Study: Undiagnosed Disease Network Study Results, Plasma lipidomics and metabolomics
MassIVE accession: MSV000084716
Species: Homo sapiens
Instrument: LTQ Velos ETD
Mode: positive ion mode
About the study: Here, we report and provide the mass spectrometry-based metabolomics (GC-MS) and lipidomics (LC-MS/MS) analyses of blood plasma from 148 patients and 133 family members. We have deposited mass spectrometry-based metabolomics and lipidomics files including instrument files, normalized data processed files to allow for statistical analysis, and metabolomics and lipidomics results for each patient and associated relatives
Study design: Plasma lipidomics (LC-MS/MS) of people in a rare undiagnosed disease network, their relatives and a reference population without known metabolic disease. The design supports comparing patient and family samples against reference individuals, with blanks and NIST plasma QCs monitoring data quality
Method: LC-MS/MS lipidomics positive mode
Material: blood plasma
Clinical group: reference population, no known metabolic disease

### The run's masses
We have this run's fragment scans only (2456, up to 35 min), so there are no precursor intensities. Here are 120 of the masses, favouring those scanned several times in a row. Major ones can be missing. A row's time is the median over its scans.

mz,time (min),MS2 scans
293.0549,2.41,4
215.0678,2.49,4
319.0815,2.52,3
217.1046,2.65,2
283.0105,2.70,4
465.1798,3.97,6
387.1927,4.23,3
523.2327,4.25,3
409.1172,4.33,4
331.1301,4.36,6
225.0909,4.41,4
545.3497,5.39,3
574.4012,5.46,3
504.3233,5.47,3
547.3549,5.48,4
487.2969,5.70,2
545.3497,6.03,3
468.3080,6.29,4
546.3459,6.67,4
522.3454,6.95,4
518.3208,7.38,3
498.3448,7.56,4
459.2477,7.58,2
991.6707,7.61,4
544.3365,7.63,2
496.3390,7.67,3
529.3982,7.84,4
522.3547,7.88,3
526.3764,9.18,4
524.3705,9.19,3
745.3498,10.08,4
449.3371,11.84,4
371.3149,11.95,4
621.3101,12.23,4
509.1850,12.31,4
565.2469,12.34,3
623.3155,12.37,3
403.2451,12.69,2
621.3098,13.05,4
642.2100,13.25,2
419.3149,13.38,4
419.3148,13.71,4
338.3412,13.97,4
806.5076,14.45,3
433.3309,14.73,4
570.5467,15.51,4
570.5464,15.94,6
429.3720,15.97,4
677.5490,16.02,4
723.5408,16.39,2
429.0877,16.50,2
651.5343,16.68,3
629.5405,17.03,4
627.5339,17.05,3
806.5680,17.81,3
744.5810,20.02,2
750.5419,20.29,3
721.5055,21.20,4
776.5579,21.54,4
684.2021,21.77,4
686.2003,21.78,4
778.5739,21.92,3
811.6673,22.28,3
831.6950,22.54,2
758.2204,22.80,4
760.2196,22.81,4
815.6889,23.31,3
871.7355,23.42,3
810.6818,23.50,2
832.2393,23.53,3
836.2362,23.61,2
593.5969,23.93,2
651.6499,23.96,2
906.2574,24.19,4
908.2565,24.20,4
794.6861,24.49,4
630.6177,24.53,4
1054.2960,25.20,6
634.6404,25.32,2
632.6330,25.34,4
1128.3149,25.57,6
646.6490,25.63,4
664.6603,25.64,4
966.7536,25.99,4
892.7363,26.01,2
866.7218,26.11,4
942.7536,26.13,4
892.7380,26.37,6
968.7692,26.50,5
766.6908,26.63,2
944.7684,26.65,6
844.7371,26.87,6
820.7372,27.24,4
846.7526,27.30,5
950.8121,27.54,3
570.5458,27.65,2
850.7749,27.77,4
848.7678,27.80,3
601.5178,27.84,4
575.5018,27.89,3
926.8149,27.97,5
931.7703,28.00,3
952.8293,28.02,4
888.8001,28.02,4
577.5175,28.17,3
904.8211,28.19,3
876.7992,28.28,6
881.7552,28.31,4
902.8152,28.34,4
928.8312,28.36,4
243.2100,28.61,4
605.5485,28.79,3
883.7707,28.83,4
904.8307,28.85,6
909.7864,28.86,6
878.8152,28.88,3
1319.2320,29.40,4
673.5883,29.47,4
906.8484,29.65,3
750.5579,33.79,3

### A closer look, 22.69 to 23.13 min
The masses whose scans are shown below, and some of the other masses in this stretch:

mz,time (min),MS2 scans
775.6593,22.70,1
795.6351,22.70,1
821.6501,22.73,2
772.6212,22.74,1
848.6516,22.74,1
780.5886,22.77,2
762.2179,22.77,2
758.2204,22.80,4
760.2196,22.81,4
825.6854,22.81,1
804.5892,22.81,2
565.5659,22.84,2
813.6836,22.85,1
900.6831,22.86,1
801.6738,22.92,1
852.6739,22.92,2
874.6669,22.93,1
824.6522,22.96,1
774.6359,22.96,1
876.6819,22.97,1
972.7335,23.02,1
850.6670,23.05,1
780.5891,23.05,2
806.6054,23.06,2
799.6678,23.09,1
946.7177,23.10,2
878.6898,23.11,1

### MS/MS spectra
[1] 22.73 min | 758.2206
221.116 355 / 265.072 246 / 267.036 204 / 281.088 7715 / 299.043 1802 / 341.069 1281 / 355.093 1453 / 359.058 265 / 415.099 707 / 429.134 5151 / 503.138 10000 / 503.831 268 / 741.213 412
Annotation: Likely siloxane background ion. A better scan would help confirm this.

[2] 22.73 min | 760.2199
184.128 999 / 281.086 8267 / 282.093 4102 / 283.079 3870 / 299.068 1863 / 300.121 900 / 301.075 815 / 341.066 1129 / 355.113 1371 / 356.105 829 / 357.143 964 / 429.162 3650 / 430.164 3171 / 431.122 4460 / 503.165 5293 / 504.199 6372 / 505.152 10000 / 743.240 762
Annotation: Likely siloxane background ion. A better scan would help confirm this.

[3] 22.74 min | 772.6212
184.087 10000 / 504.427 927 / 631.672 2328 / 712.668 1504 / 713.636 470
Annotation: Tentative composition C44H87NO7P+. Class: Glycerophospholipids. A better scan would help confirm this.

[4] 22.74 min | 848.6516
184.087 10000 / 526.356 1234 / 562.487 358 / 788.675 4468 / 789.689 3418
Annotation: Tentative composition C50H91NO7P+. A better scan would help confirm this.
Fragment ions:
184.087 C13H12O+•

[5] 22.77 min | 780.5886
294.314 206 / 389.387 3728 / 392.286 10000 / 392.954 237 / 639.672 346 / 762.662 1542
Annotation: Composition C45H83NO7P+; not identified further. A better scan would help confirm this.

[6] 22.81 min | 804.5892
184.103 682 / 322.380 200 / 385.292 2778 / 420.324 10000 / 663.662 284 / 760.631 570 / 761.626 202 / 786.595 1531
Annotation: Composition C47H83NO7P+; not identified further. A better scan would help confirm this.
Fragment ions:
420.324 C22H47NO4P+

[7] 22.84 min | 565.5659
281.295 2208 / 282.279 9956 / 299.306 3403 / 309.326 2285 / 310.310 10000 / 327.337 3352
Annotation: Likely N-[2-(hexadecanoylamino)ethyl]octadecanamide, CCCCCCCCCCCCCCCCCC(=O)NCCNC(=O)CCCCCCCCCCCCCCC or a close isomer (C36H72N2O2, [M+H]+). Class: Fatty Acyls.
Fragment ions:
327.337 C20H43N2O+
310.310 C20H40NO+
309.326 C20H41N2+
299.306 C18H39N2O+
282.279 C18H36NO+
281.295 C18H37N2+

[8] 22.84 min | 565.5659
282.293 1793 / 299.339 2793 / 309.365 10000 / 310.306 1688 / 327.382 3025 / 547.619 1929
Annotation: Composition C36H73N2O2+; not identified further. A better scan would help confirm this. Much of the strong signal is not assigned to this ion.

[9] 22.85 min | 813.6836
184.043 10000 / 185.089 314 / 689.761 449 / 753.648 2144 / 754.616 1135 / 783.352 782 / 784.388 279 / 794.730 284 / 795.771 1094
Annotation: [M+H]+ of SM 42:2;O2, C47H93N2O6P. A better scan would help confirm this.

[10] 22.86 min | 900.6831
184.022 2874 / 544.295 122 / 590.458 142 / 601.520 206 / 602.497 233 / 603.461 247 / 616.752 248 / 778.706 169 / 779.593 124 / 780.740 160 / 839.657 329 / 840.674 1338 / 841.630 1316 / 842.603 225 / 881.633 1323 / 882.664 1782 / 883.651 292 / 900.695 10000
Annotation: Tentative composition C54H95NO7P+. A better scan would help confirm this.

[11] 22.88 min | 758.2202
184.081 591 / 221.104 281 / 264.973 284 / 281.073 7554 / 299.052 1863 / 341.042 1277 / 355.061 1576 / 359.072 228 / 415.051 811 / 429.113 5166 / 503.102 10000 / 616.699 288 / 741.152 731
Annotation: Likely siloxane background ion. A better scan would help confirm this.

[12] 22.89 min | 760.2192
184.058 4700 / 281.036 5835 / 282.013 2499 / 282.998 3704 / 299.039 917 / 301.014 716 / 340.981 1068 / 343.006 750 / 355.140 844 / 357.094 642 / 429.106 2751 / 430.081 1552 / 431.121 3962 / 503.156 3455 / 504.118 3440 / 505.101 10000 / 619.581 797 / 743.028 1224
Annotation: Likely siloxane background ion. A better scan would help confirm this.

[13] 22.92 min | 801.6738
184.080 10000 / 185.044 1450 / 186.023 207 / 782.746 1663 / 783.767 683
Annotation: Tentative composition C46H92N2O6P+. The selected precursor is its M+2 isotope peak.

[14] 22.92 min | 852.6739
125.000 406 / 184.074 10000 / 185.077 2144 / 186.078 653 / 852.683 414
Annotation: Likely the lipid PC O-42:5 (C50H92NO7P, [M+H]+). The selected precursor is its M+2 isotope peak.

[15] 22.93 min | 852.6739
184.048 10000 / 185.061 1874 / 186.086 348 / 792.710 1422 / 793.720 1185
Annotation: Tentatively the lipid PC 42:3 (C50H94NO8P, [M+H-H2O]+). The selected precursor is its M+2 isotope peak.

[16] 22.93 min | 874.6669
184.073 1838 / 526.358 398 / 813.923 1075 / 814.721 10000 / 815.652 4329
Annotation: Tentative composition C52H93NO7P+. A better scan would help confirm this. Much of the strong signal is not assigned to this ion.

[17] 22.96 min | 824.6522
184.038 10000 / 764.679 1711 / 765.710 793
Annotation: Tentative composition C48H91NO7P+. A better scan would help confirm this.

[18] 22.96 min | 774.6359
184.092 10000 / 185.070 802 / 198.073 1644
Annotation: Tentative composition C44H89NO7P+. A better scan would help confirm this. Much of the strong signal is not assigned to this ion.

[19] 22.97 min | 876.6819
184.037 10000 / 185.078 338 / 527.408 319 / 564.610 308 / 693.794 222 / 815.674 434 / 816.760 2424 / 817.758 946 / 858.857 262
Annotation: Likely the lipid PC O-44:6 (C52H94NO7P, [M+H]+). A better scan would help confirm this.
Fragment ions:
184.037 C4H11NO5P+

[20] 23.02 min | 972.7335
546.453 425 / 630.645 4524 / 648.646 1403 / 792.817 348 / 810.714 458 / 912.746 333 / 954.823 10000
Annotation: Tentative composition C54H102NO13+. A better scan would help confirm this. Much of the strong signal is not assigned to this ion.

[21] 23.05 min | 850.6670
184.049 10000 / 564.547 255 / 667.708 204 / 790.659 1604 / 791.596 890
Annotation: Likely the lipid PC 42:3 (C50H94NO8P, [M+H-H2O]+). A better scan would help confirm this.
Fragment ions:
791.596 C47H84O7P+
790.659 C49H91O5P+•

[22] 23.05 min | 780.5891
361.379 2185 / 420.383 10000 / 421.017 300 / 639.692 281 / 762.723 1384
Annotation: Tentatively the lipid PE 40:3 (C45H84NO8P, [M+H-H2O]+).
Fragment ions:
420.383 C27H50NO2+

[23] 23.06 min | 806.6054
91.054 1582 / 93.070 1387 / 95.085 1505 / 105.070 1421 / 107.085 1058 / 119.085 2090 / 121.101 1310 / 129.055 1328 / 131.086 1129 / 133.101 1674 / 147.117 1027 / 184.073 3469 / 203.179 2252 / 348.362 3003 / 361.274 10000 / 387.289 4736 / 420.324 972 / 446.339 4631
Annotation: Composition C47H85NO7P+; not identified further. Class: Glycerophospholipids.
Fragment ions:
446.339 C24H49NO4P+
420.324 C22H47NO4P+
387.289 C25H39O3+
361.274 C23H37O3+
348.362 C24H46N+
203.179 C15H23+
184.073 C5H15NO4P+
147.117 C11H15+
133.101 C10H13+
131.086 C10H11+
129.055 C6H9O3+
121.101 C9H13+
119.085 C9H11+
107.085 C8H11+
105.070 C8H9+
95.085 C7H11+
93.070 C7H9+
91.054 C7H7+

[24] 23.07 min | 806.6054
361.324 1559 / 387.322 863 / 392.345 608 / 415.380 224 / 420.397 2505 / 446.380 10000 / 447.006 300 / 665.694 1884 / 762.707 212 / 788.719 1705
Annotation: Composition C47H85NO7P+; not identified further. A better scan would help confirm this.

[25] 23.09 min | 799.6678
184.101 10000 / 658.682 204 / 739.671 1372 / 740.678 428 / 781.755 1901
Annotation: Likely the lipid SM 41:2;O2 (C46H91N2O6P, [M+H]+). A better scan would help confirm this.

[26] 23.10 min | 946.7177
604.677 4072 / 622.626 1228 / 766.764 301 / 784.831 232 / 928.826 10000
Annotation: Composition C52H100NO13+; not identified further. A better scan would help confirm this. Much of the strong signal is not assigned to this ion.

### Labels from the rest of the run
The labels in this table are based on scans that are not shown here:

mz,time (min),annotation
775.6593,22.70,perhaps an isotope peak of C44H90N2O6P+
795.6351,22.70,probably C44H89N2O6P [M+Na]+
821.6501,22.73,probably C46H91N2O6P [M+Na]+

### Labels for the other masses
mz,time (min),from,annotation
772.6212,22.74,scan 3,tentatively C44H87NO7P+
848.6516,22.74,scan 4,tentatively C50H91NO7P+
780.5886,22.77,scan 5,probably C45H83NO7P+
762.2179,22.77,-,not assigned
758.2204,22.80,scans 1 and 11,probably a siloxane background ion
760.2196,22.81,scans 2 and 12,probably a siloxane background ion
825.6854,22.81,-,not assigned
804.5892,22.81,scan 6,probably C47H83NO7P+
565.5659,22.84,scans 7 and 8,"likely N-[2-(hexadecanoylamino)ethyl]octadecanamide or an isomer, C36H72N2O2 [M+H]+, usually a lab contaminant"
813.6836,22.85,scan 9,"likely SM 42:2;O2, C47H93N2O6P [M+H]+"
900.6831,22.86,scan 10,tentatively C54H95NO7P+
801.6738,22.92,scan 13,perhaps an isotope peak of C46H92N2O6P+
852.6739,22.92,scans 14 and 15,perhaps an isotope peak of C50H93NO7P+
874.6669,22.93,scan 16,tentatively C52H93NO7P+ (the spectrum may be mixed)
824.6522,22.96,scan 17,tentatively C48H91NO7P+
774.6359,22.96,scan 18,tentatively C44H89NO7P+ (the spectrum may be mixed)
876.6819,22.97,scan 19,"likely PC O-44:6, C52H94NO7P [M+H]+"
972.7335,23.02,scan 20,tentatively C54H102NO13+ (the spectrum may be mixed)
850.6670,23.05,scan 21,"likely PC 42:3, C50H94NO8P [M+H-H2O]+"
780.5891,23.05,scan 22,"tentatively PE 40:3, C45H84NO8P [M+H-H2O]+"
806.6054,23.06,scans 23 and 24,C47H85NO7P+
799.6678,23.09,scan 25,"likely SM 41:2;O2, C46H91N2O6P [M+H]+"
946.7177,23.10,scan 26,probably C52H100NO13+ (the spectrum may be mixed)
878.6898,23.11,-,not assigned